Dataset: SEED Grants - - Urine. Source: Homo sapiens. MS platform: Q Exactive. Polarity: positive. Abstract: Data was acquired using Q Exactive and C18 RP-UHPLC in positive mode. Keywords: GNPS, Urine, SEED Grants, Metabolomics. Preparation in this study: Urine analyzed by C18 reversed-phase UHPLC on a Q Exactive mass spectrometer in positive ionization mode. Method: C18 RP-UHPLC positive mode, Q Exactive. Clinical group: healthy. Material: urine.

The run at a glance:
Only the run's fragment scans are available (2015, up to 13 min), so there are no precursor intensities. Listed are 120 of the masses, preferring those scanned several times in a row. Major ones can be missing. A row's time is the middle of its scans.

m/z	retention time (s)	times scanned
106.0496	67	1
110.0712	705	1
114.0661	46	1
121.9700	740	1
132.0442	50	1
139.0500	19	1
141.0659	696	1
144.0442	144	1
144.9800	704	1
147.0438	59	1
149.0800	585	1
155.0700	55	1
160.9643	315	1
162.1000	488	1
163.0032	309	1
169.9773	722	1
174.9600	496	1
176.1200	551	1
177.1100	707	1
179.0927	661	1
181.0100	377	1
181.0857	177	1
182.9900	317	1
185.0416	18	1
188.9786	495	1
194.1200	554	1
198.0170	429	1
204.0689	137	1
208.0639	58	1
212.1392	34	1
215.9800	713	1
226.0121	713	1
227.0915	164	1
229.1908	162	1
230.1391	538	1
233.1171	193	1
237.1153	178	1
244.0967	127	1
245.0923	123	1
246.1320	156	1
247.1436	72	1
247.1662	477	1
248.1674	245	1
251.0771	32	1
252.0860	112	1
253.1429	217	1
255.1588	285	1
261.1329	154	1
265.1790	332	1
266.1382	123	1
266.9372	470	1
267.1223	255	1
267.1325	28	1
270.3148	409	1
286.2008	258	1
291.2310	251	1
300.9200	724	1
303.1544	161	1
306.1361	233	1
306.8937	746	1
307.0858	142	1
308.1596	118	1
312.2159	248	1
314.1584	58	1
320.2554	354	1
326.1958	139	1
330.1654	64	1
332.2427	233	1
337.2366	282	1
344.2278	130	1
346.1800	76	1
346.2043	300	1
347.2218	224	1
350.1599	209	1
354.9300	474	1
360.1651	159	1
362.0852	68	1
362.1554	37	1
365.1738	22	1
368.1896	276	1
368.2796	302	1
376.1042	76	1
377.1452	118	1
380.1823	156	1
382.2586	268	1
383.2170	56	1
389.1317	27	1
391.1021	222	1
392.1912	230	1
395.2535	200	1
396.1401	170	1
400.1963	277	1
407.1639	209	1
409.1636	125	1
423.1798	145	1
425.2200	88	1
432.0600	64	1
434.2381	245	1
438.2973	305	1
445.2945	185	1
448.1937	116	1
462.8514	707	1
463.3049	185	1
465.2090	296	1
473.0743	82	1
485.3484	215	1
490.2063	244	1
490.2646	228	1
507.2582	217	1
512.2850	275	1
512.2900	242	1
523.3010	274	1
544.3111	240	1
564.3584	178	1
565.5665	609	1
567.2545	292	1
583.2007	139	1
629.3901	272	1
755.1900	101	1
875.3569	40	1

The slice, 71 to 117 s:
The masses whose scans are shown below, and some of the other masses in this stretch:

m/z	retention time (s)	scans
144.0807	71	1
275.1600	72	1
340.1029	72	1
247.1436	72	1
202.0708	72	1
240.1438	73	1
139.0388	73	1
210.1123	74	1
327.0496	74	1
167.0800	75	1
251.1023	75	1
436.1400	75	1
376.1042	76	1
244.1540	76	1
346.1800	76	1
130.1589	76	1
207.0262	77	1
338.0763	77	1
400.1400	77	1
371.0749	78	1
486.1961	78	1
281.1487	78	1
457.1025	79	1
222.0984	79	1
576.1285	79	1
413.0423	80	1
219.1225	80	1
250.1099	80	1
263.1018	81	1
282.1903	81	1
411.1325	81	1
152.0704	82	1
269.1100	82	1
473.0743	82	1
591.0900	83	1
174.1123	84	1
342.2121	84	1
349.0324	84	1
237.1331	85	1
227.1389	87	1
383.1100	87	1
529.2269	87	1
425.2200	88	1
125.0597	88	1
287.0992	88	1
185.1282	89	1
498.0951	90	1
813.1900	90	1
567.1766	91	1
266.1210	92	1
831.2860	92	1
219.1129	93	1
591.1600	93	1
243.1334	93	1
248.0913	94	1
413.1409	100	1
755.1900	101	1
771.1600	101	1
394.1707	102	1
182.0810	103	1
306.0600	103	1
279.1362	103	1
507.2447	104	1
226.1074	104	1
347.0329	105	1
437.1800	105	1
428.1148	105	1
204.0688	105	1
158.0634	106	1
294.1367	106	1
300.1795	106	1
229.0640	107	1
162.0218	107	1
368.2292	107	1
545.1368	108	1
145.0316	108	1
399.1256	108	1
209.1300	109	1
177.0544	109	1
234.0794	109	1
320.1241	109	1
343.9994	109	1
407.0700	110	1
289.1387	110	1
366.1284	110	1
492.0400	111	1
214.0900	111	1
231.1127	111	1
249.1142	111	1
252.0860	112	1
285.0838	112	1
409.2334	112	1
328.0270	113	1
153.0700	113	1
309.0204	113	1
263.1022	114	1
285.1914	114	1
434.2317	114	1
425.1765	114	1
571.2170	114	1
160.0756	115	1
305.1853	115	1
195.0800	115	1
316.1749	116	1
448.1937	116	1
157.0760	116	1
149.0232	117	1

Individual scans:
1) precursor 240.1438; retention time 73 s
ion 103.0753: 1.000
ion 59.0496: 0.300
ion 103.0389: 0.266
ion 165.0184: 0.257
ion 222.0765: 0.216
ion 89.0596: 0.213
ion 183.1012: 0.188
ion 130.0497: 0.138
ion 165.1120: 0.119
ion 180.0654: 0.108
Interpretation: Tentative composition C9H22NO6+. Estimated probability 0.83.
Fragment ions: 59.0496 = C3H7O+ | 89.0596 = C4H9O2+ | 103.0389 = C4H7O3+ | 103.0753 = C5H11O2+ | 130.0497 = C5H8NO3+ | 165.1120 = C7H17O4+ (C2H5NO2 lost)

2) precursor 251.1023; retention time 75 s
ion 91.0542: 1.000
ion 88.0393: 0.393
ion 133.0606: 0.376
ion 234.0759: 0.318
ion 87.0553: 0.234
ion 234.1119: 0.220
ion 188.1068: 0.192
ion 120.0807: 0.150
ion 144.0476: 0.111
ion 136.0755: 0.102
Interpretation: C12H15N2O4+; most likely C12H14N2O4 as [M+H]+. No structure assigned. Estimated probability 0.97.
Fragment ions: 87.0553 = C3H7N2O+ | 88.0393 = C3H6NO2+ | 91.0542 = C7H7+ | 120.0807 = C8H10N+ | 133.0606 = C4H9N2O3+ | 136.0755 = C8H10NO+ | 234.0759 = C12H12NO4+ (NH3 lost)
Candidates for C12H14N2O4 [M+H]+, with the chance of each: 4-amino-4-oxo-2-[(2-phenylacetyl)amino]butanoic acid, NC(=O)CC(NC(=O)Cc1ccccc1)C(=O)O, p=0.47 | 2-amino-4-oxo-4-[(2-phenylacetyl)amino]butanoic acid, NC(CC(=O)NC(=O)Cc1ccccc1)C(=O)O, p=0.04 | none of these, p=0.49

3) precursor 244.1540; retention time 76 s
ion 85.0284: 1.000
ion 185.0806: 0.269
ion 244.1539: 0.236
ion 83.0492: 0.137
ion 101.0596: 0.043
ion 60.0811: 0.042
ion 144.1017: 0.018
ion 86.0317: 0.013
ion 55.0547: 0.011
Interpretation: Lipid CAR 5:1 (C12H22NO4, [M]+), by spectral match.
Fragment ions: 60.0811 = C3H10N+ | 83.0492 = C5H7O+ | 85.0284 = C4H5O2+ | 101.0596 = C5H9O2+ | 144.1017 = C7H14NO2+ | 185.0806 = C9H13O4+ (C3H9N lost) | 244.1539 = C12H22NO4+ precursor

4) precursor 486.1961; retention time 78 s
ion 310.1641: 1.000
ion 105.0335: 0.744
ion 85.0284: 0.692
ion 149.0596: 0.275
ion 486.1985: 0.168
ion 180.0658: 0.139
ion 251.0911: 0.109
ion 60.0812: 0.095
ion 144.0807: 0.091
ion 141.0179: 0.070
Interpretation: C22H32NO11+; most likely C22H31NO11 as [M+H]+. No structure assigned. Estimated probability 0.91.
Fragment ions: 60.0812 = C3H10N+ | 85.0284 = C4H5O2+ | 105.0335 = C7H5O+ | 141.0179 = C6H5O4+ | 144.0807 = C10H10N+ | 149.0596 = C9H9O2+ | 180.0658 = C9H10NO3+ | 251.0911 = C13H15O5+ | 310.1641 = C16H24NO5+ | 486.1985 = C22H32NO11+ precursor
Candidates for C22H31NO11 [M+H]+, with the chance of each: C[N+](C)(C)CC(CC(=O)[O-])OC(=O)CCc1cccc(OC2OC(C(=O)O)C(O)C(O)C2O)c1 (in silico), p=0.15 | C[N+](C)(C)CC(CC(=O)[O-])OC(=O)CCc1ccccc1OC1OC(C(=O)O)C(O)C(O)C1O (in silico), p=0.04 | none of these, p=0.81

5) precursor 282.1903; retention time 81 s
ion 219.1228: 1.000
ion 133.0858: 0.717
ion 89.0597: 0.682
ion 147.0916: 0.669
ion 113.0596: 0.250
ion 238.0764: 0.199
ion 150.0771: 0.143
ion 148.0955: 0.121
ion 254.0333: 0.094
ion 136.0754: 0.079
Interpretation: Composition C12H28NO6+; not identified further. This ion alone may not settle the call. Estimated probability 0.94.
Fragment ions: 89.0597 = C4H9O2+ | 113.0596 = C6H9O2+ | 133.0858 = C6H13O3+ | 136.0754 = C8H10NO+ | 219.1228 = C10H19O5+

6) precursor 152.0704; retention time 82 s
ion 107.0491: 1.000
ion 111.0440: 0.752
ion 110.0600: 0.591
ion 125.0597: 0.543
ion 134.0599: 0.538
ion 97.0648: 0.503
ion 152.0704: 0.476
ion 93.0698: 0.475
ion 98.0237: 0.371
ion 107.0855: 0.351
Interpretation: Composition C8H10NO2+; not identified further. Estimated probability 1.00.
Fragment ions: 93.0698 = C7H9+ (CHNO2 lost) | 97.0648 = C6H9O+ (C2HNO lost) | 98.0237 = C4H4NO2+ (C4H6 lost) | 107.0491 = C7H7O+ (CH3NO lost) | 110.0600 = C6H8NO+ (C2H2O lost) | 111.0440 = C6H7O2+ (C2H3N lost) | 125.0597 = C7H9O2+ (HCN lost) | 134.0599 = C8H8NO+ (H2O lost) | 152.0704 = C8H10NO2+ precursor

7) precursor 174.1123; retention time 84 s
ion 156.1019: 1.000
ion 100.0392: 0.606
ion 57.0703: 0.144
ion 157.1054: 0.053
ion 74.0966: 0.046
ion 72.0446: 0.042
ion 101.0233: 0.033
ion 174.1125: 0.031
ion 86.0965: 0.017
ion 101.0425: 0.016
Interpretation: C8H16NO3+; most likely C8H15NO3 as [M+H]+. No structure assigned. Estimated probability 0.99.
Fragment ions: 57.0703 = C4H9+ | 72.0446 = C3H6NO+ | 74.0966 = C4H12N+ | 100.0392 = C4H6NO2+ (C4H10O lost) | 156.1019 = C8H14NO2+ (H2O lost) | 174.1125 = C8H16NO3+ precursor
Candidates for C8H15NO3 [M+H]+, with the chance of each: 4-(butylamino)-4-oxobutanoic acid, CCCCNC(=O)CCC(=O)O, p=0.10 | none of these, p=0.90

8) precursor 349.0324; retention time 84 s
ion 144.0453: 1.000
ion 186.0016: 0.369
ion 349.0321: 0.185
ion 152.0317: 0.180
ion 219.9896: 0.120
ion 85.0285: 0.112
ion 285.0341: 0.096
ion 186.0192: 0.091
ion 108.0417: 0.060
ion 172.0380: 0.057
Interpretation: C10H18N2NaO4S3+; most likely C10H18N2O4S3 as [M+Na]+. No structure assigned. Estimated probability 0.98.
Fragment ions: 85.0285 = C4H5O2+ | 108.0417 = C4H7NNaO+ | 152.0317 = C5H7NNaO3+ | 219.9896 = C5H11NNaOS3+ | 285.0341 = C9H14N2NaO3S2+ (CH4OS lost) | 349.0321 = C10H18N2NaO4S3+ precursor
Candidates for C10H18N2O4S3 [M+Na]+, with the chance of each: CC(=O)NC(CSC(S)=NCCC[S+](C)[O-])C(=O)O, p=0.48 | none of these, p=0.52

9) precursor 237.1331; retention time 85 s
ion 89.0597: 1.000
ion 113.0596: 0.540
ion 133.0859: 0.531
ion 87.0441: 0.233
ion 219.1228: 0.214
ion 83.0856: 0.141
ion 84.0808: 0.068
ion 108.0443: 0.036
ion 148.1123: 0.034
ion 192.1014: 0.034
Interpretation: C10H21O6+; most likely C10H20O6 as [M+H]+. No structure assigned. Estimated probability 0.96.
Fragment ions: 83.0856 = C6H11+ | 87.0441 = C4H7O2+ | 89.0597 = C4H9O2+ | 113.0596 = C6H9O2+ | 133.0859 = C6H13O3+ | 219.1228 = C10H19O5+ (H2O lost)

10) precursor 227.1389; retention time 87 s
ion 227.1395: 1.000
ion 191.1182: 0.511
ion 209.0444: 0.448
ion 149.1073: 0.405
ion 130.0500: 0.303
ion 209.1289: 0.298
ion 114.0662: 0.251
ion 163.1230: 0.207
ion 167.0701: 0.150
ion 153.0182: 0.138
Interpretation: C11H19N2O3+; most likely C11H18N2O3 as [M+H]+. No structure assigned. Estimated probability 0.98.
Fragment ions: 130.0500 = C5H8NO3+ (C6H11N lost) | 149.1073 = C9H13N2+ (C2H6O3 lost) | 163.1230 = C10H15N2+ (CH2O2 + H2O lost) | 167.0701 = C9H11O3+ (C2H8N2 lost) | 191.1182 = C11H15N2O+ (2 H2O lost) | 209.1289 = C11H17N2O2+ (H2O lost) | 227.1395 = C11H19N2O3+ precursor

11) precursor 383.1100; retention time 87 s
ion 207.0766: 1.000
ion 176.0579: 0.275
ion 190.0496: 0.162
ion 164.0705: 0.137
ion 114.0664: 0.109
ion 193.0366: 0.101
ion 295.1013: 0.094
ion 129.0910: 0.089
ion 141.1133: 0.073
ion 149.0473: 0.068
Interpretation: Small ions: 141.1133 C6H13N4+, 129.0910 C7H13O2+.

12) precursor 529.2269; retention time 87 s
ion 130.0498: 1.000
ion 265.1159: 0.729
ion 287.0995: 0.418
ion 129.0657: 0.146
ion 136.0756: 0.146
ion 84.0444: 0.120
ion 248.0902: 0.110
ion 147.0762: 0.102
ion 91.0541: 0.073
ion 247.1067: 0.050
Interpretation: Composition C26H33N4O8+; not identified further. Estimated probability 1.00. Class: Carboxylic acids and derivatives.
Fragment ions: 84.0444 = C4H6NO+ | 91.0541 = C7H7+ | 129.0657 = C5H9N2O2+ | 130.0498 = C5H8NO3+ | 136.0756 = C8H10NO+ | 147.0762 = C5H11N2O3+ | 247.1067 = C13H15N2O3+ | 287.0995 = C10H15N4O6+

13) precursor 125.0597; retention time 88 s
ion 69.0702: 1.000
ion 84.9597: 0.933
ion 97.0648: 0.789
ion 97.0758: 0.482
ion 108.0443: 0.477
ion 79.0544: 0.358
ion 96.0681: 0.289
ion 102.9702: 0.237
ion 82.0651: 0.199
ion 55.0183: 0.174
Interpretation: Tentative composition C7H9O2+. May be an in-source fragment.

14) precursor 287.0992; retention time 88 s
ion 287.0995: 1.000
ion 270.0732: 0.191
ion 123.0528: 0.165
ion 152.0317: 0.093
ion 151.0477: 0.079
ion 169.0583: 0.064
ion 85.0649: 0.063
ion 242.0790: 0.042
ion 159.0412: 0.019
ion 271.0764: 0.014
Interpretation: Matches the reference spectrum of Phenylacetylglutamine. Formula C13H16N2O4, ion [M+Na]+, structure NC(=O)CCC(NC(=O)Cc1ccccc1)C(=O)O.
Fragment ions: 123.0528 = C4H8N2NaO+ | 151.0477 = C5H8N2NaO2+ | 152.0317 = C5H7NNaO3+ | 169.0583 = C5H10N2NaO3+ | 270.0732 = C13H13NNaO4+ (NH3 lost) | 287.0995 = C13H16N2NaO4+ precursor

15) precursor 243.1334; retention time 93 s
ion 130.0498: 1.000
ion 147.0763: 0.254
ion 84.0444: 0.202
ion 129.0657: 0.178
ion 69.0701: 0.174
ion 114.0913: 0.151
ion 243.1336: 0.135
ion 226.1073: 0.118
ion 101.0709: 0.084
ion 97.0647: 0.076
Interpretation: C11H19N2O4+; most likely C11H18N2O4 as [M+H]+. No structure assigned. Estimated probability 0.74.
Fragment ions: 69.0701 = C5H9+ | 84.0444 = C4H6NO+ | 97.0647 = C6H9O+ | 101.0709 = C4H9N2O+ | 114.0913 = C6H12NO+ | 129.0657 = C5H9N2O2+ | 130.0498 = C5H8NO3+ | 147.0763 = C5H11N2O3+ (C6H8O lost) | 226.1073 = C11H16NO4+ (NH3 lost) | 243.1336 = C11H19N2O4+ precursor

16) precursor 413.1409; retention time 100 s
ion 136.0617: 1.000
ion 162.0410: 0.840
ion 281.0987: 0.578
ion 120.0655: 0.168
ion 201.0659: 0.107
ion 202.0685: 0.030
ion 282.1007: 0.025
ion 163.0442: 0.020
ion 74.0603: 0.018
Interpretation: Level 2: N6-Threonylcarbamoyladenosine | C15H20N6O8 | [M+H]+ | CC(O)C(NC(=O)Nc1ncnc2c1ncn2C1OC(CO)C(O)C1O)C(=O)O.
Fragment ions: 74.0603 = C3H8NO+ | 120.0655 = C4H10NO3+ (*NC(C(=O)O)C(C)O) | 136.0617 = C5H6N5+ protonated adenine | 162.0410 = C6H4N5O+ | 281.0987 = C10H13N6O4+ (*n1cnc2c(NC(=O)NC(C(=O)O)C(C)O)ncnc21)

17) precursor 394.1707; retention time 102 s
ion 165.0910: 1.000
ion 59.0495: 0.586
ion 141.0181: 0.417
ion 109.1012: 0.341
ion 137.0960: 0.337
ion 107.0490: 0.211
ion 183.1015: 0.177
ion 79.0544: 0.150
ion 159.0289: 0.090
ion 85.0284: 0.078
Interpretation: C16H28NO10+; most likely C16H24O10 as [M+NH4]+. No structure assigned. Estimated probability 0.99.
Fragment ions: 59.0495 = C3H7O+ | 79.0544 = C6H7+ | 85.0284 = C4H5O2+ | 107.0490 = C7H7O+ | 109.1012 = C8H13+ | 137.0960 = C9H13O+ | 141.0181 = C6H5O4+ | 159.0289 = C6H7O5+ | 165.0910 = C10H13O2+ | 183.1015 = C10H15O3+

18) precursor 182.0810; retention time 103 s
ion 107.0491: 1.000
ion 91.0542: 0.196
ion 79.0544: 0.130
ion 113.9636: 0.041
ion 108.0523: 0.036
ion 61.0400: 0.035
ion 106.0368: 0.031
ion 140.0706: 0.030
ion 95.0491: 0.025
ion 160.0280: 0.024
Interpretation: Composition C9H12NO3+; not identified further. Estimated probability 1.00.
Fragment ions: 79.0544 = C6H7+ | 91.0542 = C7H7+ (C2H5NO3 lost) | 107.0491 = C7H7O+ (C2H5NO2 lost)

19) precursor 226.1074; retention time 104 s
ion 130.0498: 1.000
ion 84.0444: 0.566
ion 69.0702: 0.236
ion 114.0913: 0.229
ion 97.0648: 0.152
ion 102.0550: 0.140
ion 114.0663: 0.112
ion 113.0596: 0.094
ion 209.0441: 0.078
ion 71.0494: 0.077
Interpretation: Composition C11H16NO4+; not identified further. Estimated probability 0.99. Class: Carboxylic acids and derivatives.
Fragment ions: 69.0702 = C5H9+ | 71.0494 = C4H7O+ | 84.0444 = C4H6NO+ | 97.0648 = C6H9O+ | 102.0550 = C4H8NO2+ | 113.0596 = C6H9O2+ | 114.0913 = C6H12NO+ | 130.0498 = C5H8NO3+ (C6H8O lost)

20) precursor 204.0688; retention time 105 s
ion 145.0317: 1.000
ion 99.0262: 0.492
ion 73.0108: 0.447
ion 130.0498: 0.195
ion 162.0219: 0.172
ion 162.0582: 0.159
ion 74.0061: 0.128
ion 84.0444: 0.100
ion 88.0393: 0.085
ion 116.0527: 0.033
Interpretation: Composition C8H14NO3S+; not identified further. Estimated probability 1.00. Class: Carboxylic acids and derivatives.
Fragment ions: 73.0108 = C3H5S+ | 74.0061 = C2H4NS+ | 84.0444 = C4H6NO+ | 88.0393 = C3H6NO2+ | 99.0262 = C5H7S+ | 130.0498 = C5H8NO3+ (C3H6S lost) | 145.0317 = C6H9O2S+ (C2H5NO lost) | 162.0219 = C5H8NO3S+ (C3H6 lost) | 162.0582 = C6H12NO2S+ (C2H2O lost)

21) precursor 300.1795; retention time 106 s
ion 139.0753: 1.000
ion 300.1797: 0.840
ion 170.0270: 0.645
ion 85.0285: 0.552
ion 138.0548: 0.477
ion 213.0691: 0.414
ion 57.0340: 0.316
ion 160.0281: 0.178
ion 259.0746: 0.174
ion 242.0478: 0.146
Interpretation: [M+H]+ of CAR 8:2;O, C15H25NO5 (rule-based lipid annotation).
Fragment ions: 57.0340 = C3H5O+ | 85.0285 = C4H5O2+ | 138.0548 = C7H8NO2+ | 139.0753 = C8H11O2+ | 300.1797 = C15H26NO5+ precursor

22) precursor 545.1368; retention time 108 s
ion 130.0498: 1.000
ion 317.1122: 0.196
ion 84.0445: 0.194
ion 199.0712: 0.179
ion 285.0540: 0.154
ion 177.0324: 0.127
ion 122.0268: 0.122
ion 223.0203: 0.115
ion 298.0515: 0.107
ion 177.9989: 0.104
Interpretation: C21H29N4O9S2+; most likely C21H28N4O9S2 as [M+H]+. No structure assigned. Estimated probability 0.97. Class: Carboxylic acids and derivatives.
Fragment ions: 84.0445 = C4H6NO+ | 122.0268 = C3H8NO2S+ | 130.0498 = C5H8NO3+ | 199.0712 = C8H11N2O4+ | 298.0515 = C8H16N3O5S2+
Candidates for C21H28N4O9S2 [M+H]+, with the chance of each: NC(CSSCC(NC(=O)CCC(NC(=O)Cc1ccccc1)C(=O)O)C(=O)NCC(=O)O)C(=O)O (in silico), p=0.20 | none of these, p=0.80

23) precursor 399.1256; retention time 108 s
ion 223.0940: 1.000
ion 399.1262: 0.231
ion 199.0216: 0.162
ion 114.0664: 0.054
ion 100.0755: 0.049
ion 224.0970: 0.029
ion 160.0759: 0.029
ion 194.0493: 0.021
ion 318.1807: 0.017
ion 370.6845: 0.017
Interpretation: C16H24NaO10+; most likely C16H24O10 as [M+Na]+. No structure assigned. Estimated probability 0.95.
Fragment ions: 199.0216 = C6H8NaO6+ | 223.0940 = C10H16NaO4+ | 399.1262 = C16H24NaO10+ precursor

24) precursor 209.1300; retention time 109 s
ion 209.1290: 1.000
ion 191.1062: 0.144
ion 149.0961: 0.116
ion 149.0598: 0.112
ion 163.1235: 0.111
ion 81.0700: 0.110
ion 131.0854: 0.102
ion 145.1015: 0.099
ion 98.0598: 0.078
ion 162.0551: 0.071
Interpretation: Small ions: 163.1235 C10H15N2+, 149.0961 C10H13O+, 145.1015 C11H13+, 131.0854 C10H11+, 81.0700 C6H9+.

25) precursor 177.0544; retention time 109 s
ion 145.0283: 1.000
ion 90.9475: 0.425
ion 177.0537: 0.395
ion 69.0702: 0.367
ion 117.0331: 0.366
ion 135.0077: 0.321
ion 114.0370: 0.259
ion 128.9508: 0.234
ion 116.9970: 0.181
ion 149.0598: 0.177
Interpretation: Composition C10H9O3+; not identified further.

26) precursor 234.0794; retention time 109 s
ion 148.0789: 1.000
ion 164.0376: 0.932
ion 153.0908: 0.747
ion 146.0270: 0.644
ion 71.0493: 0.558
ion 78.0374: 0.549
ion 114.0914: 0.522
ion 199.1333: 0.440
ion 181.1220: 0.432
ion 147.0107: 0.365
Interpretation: C9H16NO4S+; most likely C9H15NO4S as [M+H]+. No structure assigned. Estimated probability 0.93.
Fragment ions: 71.0493 = C4H7O+ | 78.0374 = C2H8NS+ | 114.0914 = C6H12NO+ | 146.0270 = C5H8NO2S+ (C4H8O2 lost) | 147.0107 = C5H7O3S+ (C4H9NO lost) | 148.0789 = C6H14NOS+ (C3H2O3 lost) | 153.0908 = C9H13O2+ (H3NO2S lost) | 164.0376 = C5H10NO3S+ (C4H6O lost)
Candidates for C9H15NO4S [M+H]+, with the chance of each: CC(C)C(=O)NCCSC(=O)CC(=O)O, p=0.19 | none of these, p=0.81

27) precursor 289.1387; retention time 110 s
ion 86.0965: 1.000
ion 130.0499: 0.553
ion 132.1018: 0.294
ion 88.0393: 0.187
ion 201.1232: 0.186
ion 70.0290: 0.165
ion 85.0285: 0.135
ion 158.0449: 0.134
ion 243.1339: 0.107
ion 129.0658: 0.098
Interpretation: C12H21N2O6+; most likely C12H20N2O6 as [M+H]+. No structure assigned. Estimated probability 0.99.
Fragment ions: 70.0290 = C3H4NO+ | 85.0285 = C4H5O2+ | 86.0965 = C5H12N+ | 88.0393 = C3H6NO2+ | 129.0658 = C5H9N2O2+ | 130.0499 = C5H8NO3+ | 132.1018 = C6H14NO2+ | 158.0449 = C6H8NO4+ | 201.1232 = C9H17N2O3+ (C3H4O3 lost) | 243.1339 = C11H19N2O4+ (CH2O2 lost)

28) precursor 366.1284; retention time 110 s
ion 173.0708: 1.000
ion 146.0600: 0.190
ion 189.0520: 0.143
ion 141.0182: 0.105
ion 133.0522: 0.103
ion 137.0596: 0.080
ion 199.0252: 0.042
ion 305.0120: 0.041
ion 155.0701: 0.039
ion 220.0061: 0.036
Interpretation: C16H20N3O7+; most likely C16H16N2O7 as [M+NH4]+. No structure assigned. Estimated probability 0.93. Class: Organooxygen compounds.
Fragment ions: 133.0522 = C8H7NO+• | 137.0596 = C8H9O2+ | 141.0182 = C6H5O4+ | 146.0600 = C9H8NO+ | 173.0708 = C10H9N2O+
Candidates for C16H16N2O7 [M+NH4]+, with the chance of each: N#CCc1c[nH]c2cccc(OC3OC(C(=O)O)C(O)C(O)C3O)c12 (in silico), p=0.07 | N#CCc1c[nH]c2cc(OC3OC(C(=O)O)C(O)C(O)C3O)ccc12 (in silico), p=0.06 | none of these, p=0.87

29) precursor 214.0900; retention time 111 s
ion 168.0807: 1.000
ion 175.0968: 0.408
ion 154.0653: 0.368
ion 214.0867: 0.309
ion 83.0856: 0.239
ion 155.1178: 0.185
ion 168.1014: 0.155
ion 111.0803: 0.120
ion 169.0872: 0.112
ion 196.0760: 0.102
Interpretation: Small ions: 111.0803 C7H11O+, 83.0856 C6H11+.

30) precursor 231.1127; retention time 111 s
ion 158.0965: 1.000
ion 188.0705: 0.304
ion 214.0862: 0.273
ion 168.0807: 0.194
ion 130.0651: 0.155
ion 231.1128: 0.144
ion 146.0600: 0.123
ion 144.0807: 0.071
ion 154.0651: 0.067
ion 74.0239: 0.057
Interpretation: C13H14N2O2, seen as [M+H]+. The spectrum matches Tetrahydroharman-3-carboxylic acid, CC1NC(C(=O)O)Cc2c1[nH]c1ccccc21 (MSI level 2).
Fragment ions: 74.0239 = C2H4NO2+ | 130.0651 = C9H8N+ indolylmethyl (quinolinium) | 144.0807 = C10H10N+ (C3H5NO2 lost) | 146.0600 = C9H8NO+ (C4H7NO lost) | 154.0651 = C11H8N+ (C2H7NO2 lost) | 158.0965 = C11H12N+ (C2H3NO2 lost) | 168.0807 = C12H10N+ (CH5NO2 lost) | 188.0705 = C11H10NO2+ (C2H5N lost) | 214.0862 = C13H12NO2+ (NH3 lost) | 231.1128 = C13H15N2O2+ precursor

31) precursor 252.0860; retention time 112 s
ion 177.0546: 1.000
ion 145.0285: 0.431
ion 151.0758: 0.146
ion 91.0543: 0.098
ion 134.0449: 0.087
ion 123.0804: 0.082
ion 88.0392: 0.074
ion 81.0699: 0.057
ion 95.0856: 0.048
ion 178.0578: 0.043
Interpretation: Composition C12H14NO5+; not identified further. Estimated probability 1.00.
Fragment ions: 81.0699 = C6H9+ | 88.0392 = C3H6NO2+ | 91.0543 = C7H7+ | 95.0856 = C7H11+ | 123.0804 = C8H11O+ | 134.0449 = C4H8NO4+ | 145.0285 = C9H5O2+ | 151.0758 = C9H11O2+ | 177.0546 = C10H9O3+ (C2H5NO2 lost)

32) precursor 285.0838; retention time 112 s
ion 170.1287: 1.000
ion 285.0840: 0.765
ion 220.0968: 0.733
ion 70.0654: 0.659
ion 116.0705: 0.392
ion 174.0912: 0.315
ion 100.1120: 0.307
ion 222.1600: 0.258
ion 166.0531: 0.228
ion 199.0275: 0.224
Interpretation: C13H14N2NaO4+; most likely C13H14N2O4 as [M+Na]+. No structure assigned. This ion alone may not settle the call. Estimated probability 0.91.
Fragment ions: 70.0654 = C4H8N+ | 116.0705 = C5H10NO2+ | 166.0531 = C11H6N2+• | 174.0912 = C11H12NO+ | 220.0968 = C12H14NO3+ (CNNaO lost) | 285.0840 = C13H14N2NaO4+ precursor

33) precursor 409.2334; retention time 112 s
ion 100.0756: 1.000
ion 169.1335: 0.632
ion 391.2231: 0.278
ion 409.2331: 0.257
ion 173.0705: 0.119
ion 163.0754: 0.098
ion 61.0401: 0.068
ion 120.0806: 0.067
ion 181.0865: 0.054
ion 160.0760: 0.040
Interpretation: Formula candidates: C21H33N2O6+ 0.76. Top candidate: [M+H]+ of C21H32N2O6. If C21H33N2O6+: assigned ions: 391.2231 C21H31N2O5+, 181.0865 C10H13O3+, 173.0705 C10H9N2O+, 169.1335 C9H17N2O+, 163.0754 C10H11O2+, 160.0760 C10H10NO+, 120.0806 C8H10N+, 100.0756 C5H10NO+. Losses from the precursor: H2O to 391.2231.

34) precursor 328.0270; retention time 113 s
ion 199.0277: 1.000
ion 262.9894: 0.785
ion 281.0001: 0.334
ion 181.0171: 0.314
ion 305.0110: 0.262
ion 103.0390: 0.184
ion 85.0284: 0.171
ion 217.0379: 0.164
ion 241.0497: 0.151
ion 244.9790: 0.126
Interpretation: Reads as metal adduct ion. Estimated probability 0.59.

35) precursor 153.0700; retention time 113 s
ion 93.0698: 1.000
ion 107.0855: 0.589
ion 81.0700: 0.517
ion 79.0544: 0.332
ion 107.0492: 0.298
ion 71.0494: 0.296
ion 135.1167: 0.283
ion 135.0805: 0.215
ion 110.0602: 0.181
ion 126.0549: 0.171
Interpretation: No confident match or formula.

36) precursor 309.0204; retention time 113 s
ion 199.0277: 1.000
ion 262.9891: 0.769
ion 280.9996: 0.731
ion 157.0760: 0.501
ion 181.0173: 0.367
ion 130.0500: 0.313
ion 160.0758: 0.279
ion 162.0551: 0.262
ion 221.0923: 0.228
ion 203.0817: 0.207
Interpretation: Likely calcium adduct ion: CaC11H13N2O4S+. Estimated probability 0.55.

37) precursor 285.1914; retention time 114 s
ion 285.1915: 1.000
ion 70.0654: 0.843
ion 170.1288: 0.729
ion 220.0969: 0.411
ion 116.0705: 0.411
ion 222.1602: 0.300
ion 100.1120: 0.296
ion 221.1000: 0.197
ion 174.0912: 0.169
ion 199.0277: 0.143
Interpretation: C13H25N4O3+; most likely C13H24N4O3 as [M+H]+. No structure assigned. Estimated probability 0.80.
Fragment ions: 70.0654 = C4H8N+ | 100.1120 = C6H14N+ | 116.0705 = C5H10NO2+ | 170.1288 = C8H16N3O+ | 174.0912 = C11H12NO+ | 222.1602 = C12H20N3O+ (CH5NO2 lost) | 285.1915 = C13H25N4O3+ precursor

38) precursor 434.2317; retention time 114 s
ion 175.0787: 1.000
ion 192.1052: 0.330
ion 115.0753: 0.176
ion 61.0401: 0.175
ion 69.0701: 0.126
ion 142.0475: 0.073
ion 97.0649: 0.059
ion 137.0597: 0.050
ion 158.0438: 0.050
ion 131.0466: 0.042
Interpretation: Formula candidates: C19H36N3O6S+ 0.13. Small ions: 115.0753 C6H11O2+, 97.0649 C6H9O+, 69.0701 C5H9+.

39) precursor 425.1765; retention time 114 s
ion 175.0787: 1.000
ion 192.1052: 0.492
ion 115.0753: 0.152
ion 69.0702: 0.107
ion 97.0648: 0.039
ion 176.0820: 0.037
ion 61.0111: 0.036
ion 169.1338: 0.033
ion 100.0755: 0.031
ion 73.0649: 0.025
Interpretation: Tentative composition C19H30NaO9+. This ion alone may not settle the call. Some main peaks are unassigned, so the spectrum may be mixed.

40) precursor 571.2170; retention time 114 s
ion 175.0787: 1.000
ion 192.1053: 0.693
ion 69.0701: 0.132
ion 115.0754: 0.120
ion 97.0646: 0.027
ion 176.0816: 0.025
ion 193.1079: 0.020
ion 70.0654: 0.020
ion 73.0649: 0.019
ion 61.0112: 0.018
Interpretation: Small ions: 115.0754 C6H11O2+, 69.0701 C5H9+.

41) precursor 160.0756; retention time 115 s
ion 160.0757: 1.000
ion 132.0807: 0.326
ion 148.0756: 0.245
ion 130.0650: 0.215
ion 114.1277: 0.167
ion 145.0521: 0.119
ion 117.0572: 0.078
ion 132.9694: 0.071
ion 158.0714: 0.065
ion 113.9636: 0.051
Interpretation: Composition C10H10NO+; not identified further. Estimated probability 1.00.
Fragment ions: 117.0572 = C8H7N+• | 130.0650 = C9H8N+ (CH2O lost) | 132.0807 = C9H10N+ (CO lost) | 145.0521 = C9H7NO+•

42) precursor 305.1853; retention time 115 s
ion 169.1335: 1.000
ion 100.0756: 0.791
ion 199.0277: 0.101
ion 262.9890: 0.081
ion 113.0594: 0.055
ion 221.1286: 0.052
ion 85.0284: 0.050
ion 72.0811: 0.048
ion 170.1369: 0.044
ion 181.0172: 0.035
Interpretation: Tentative composition C17H25N2O3+. Estimated probability 0.64.
Fragment ions: 72.0811 = C4H10N+ | 85.0284 = C4H5O2+ | 100.0756 = C5H10NO+ | 113.0594 = C6H9O2+ | 169.1335 = C9H17N2O+ | 221.1286 = C12H17N2O2+ (C5H8O lost)

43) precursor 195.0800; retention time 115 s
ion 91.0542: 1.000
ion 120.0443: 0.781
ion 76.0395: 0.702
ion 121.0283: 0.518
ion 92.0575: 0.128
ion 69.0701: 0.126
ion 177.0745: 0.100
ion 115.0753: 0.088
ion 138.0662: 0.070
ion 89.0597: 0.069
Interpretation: Tentative composition C14H11O+. Some main peaks are unassigned, so the spectrum may be mixed.

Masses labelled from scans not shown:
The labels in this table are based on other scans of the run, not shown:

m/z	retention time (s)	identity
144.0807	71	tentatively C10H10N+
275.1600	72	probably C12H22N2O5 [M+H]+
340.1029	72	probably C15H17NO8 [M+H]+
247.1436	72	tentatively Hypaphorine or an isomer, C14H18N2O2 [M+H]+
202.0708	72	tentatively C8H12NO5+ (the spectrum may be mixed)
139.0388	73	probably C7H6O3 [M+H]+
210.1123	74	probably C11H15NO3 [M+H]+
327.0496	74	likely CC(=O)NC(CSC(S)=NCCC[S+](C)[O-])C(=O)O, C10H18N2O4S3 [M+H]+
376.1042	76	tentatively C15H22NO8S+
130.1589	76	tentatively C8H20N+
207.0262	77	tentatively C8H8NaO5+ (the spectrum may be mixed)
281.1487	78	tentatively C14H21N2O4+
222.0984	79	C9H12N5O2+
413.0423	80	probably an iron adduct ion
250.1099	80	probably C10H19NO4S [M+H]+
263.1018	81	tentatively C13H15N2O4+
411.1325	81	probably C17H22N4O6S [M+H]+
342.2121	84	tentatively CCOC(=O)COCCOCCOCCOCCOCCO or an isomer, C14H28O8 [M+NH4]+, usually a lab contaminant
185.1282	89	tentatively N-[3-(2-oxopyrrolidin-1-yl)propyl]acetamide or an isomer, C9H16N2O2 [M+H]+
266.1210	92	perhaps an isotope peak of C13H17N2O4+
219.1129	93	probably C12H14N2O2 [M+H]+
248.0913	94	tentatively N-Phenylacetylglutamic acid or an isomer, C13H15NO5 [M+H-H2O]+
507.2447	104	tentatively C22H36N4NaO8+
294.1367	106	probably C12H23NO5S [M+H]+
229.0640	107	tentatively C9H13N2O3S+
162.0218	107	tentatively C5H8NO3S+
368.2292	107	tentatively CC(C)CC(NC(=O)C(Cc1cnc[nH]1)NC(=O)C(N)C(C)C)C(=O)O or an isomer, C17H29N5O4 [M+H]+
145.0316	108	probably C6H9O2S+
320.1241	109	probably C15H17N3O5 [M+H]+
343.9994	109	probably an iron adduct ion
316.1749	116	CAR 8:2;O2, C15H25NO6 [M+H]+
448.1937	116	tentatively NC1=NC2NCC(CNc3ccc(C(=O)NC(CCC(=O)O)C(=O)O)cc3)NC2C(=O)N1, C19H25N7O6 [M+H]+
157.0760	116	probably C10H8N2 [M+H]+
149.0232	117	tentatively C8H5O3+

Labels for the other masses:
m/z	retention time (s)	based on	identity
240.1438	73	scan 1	tentatively C9H22NO6+
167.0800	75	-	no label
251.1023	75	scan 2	probably C12H14N2O4 [M+H]+
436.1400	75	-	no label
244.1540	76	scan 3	putatively CAR 5:1, C12H22NO4 [M]+
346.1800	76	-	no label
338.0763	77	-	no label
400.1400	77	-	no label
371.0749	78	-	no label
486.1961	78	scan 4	probably C22H31NO11 [M+H]+
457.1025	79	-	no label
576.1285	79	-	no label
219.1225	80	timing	probably [M+H-H2O]+ of the molecule that gives 237.1331 (C10H20O6)
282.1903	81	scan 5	probably C12H28NO6+
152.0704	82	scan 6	C8H10NO2+
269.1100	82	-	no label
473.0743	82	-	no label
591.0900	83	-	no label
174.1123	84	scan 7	probably C8H15NO3 [M+H]+
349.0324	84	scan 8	probably C10H18N2O4S3 [M+Na]+
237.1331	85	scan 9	probably C10H20O6 [M+H]+
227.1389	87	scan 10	probably C11H18N2O3 [M+H]+
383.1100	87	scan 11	no label
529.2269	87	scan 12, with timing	probably [2M+H]+ of the molecule that gives 287.0992 (putatively Phenylacetylglutamine)
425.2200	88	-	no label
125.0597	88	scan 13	tentatively C7H9O2+
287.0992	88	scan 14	putatively Phenylacetylglutamine, C13H16N2O4 [M+Na]+
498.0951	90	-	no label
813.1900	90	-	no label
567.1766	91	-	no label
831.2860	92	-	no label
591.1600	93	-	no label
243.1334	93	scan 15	probably C11H18N2O4 [M+H]+
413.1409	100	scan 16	putatively N6-Threonylcarbamoyladenosine, C15H20N6O8 [M+H]+
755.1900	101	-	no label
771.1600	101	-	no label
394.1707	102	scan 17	probably C16H24O10 [M+NH4]+
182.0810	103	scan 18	C9H12NO3+
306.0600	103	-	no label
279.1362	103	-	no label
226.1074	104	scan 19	C11H16NO4+
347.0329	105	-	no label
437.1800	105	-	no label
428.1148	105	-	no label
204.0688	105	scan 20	C8H14NO3S+
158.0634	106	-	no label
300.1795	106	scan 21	CAR 8:2;O, C15H25NO5 [M+H]+
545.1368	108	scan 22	probably C21H28N4O9S2 [M+H]+
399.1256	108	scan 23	probably C16H24O10 [M+Na]+
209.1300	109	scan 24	no label
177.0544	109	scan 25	probably C10H9O3+
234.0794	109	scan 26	probably C9H15NO4S [M+H]+
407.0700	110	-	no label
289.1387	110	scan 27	probably C12H20N2O6 [M+H]+
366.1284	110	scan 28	probably C16H16N2O7 [M+NH4]+
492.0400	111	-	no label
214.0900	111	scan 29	no label
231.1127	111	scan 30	putatively Tetrahydroharman-3-carboxylic acid, C13H14N2O2 [M+H]+
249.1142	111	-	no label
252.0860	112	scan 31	C12H14NO5+
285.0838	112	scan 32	probably C13H14N2O4 [M+Na]+
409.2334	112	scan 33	no label
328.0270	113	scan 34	probably a metal adduct ion
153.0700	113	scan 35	no label
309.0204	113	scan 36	probably a calcium adduct ion
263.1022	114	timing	probably [M+H]+ of the molecule that gives 285.0838 (C13H14N2O4)
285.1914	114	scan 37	probably C13H24N4O3 [M+H]+
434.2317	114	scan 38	no label
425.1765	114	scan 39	tentatively C19H30NaO9+ (the spectrum may be mixed)
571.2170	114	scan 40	no label
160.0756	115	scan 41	C10H10NO+
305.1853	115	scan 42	tentatively C17H25N2O3+
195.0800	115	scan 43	tentatively C14H11O+ (the spectrum may be mixed)

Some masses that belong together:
- At 85 s, 2 masses probably come from one molecule, C10H20O6: 237.1331 [M+H]+ and 219.1225 [M+H-H2O]+.
- At 88 s, 2 masses probably come from one molecule, putatively Phenylacetylglutamine (C13H16N2O4): 287.0992 [M+Na]+ and 529.2269 [2M+H]+.
- At 112 s, 2 masses probably come from one molecule, C13H14N2O4: 285.0838 [M+Na]+ and 263.1022 [M+H]+.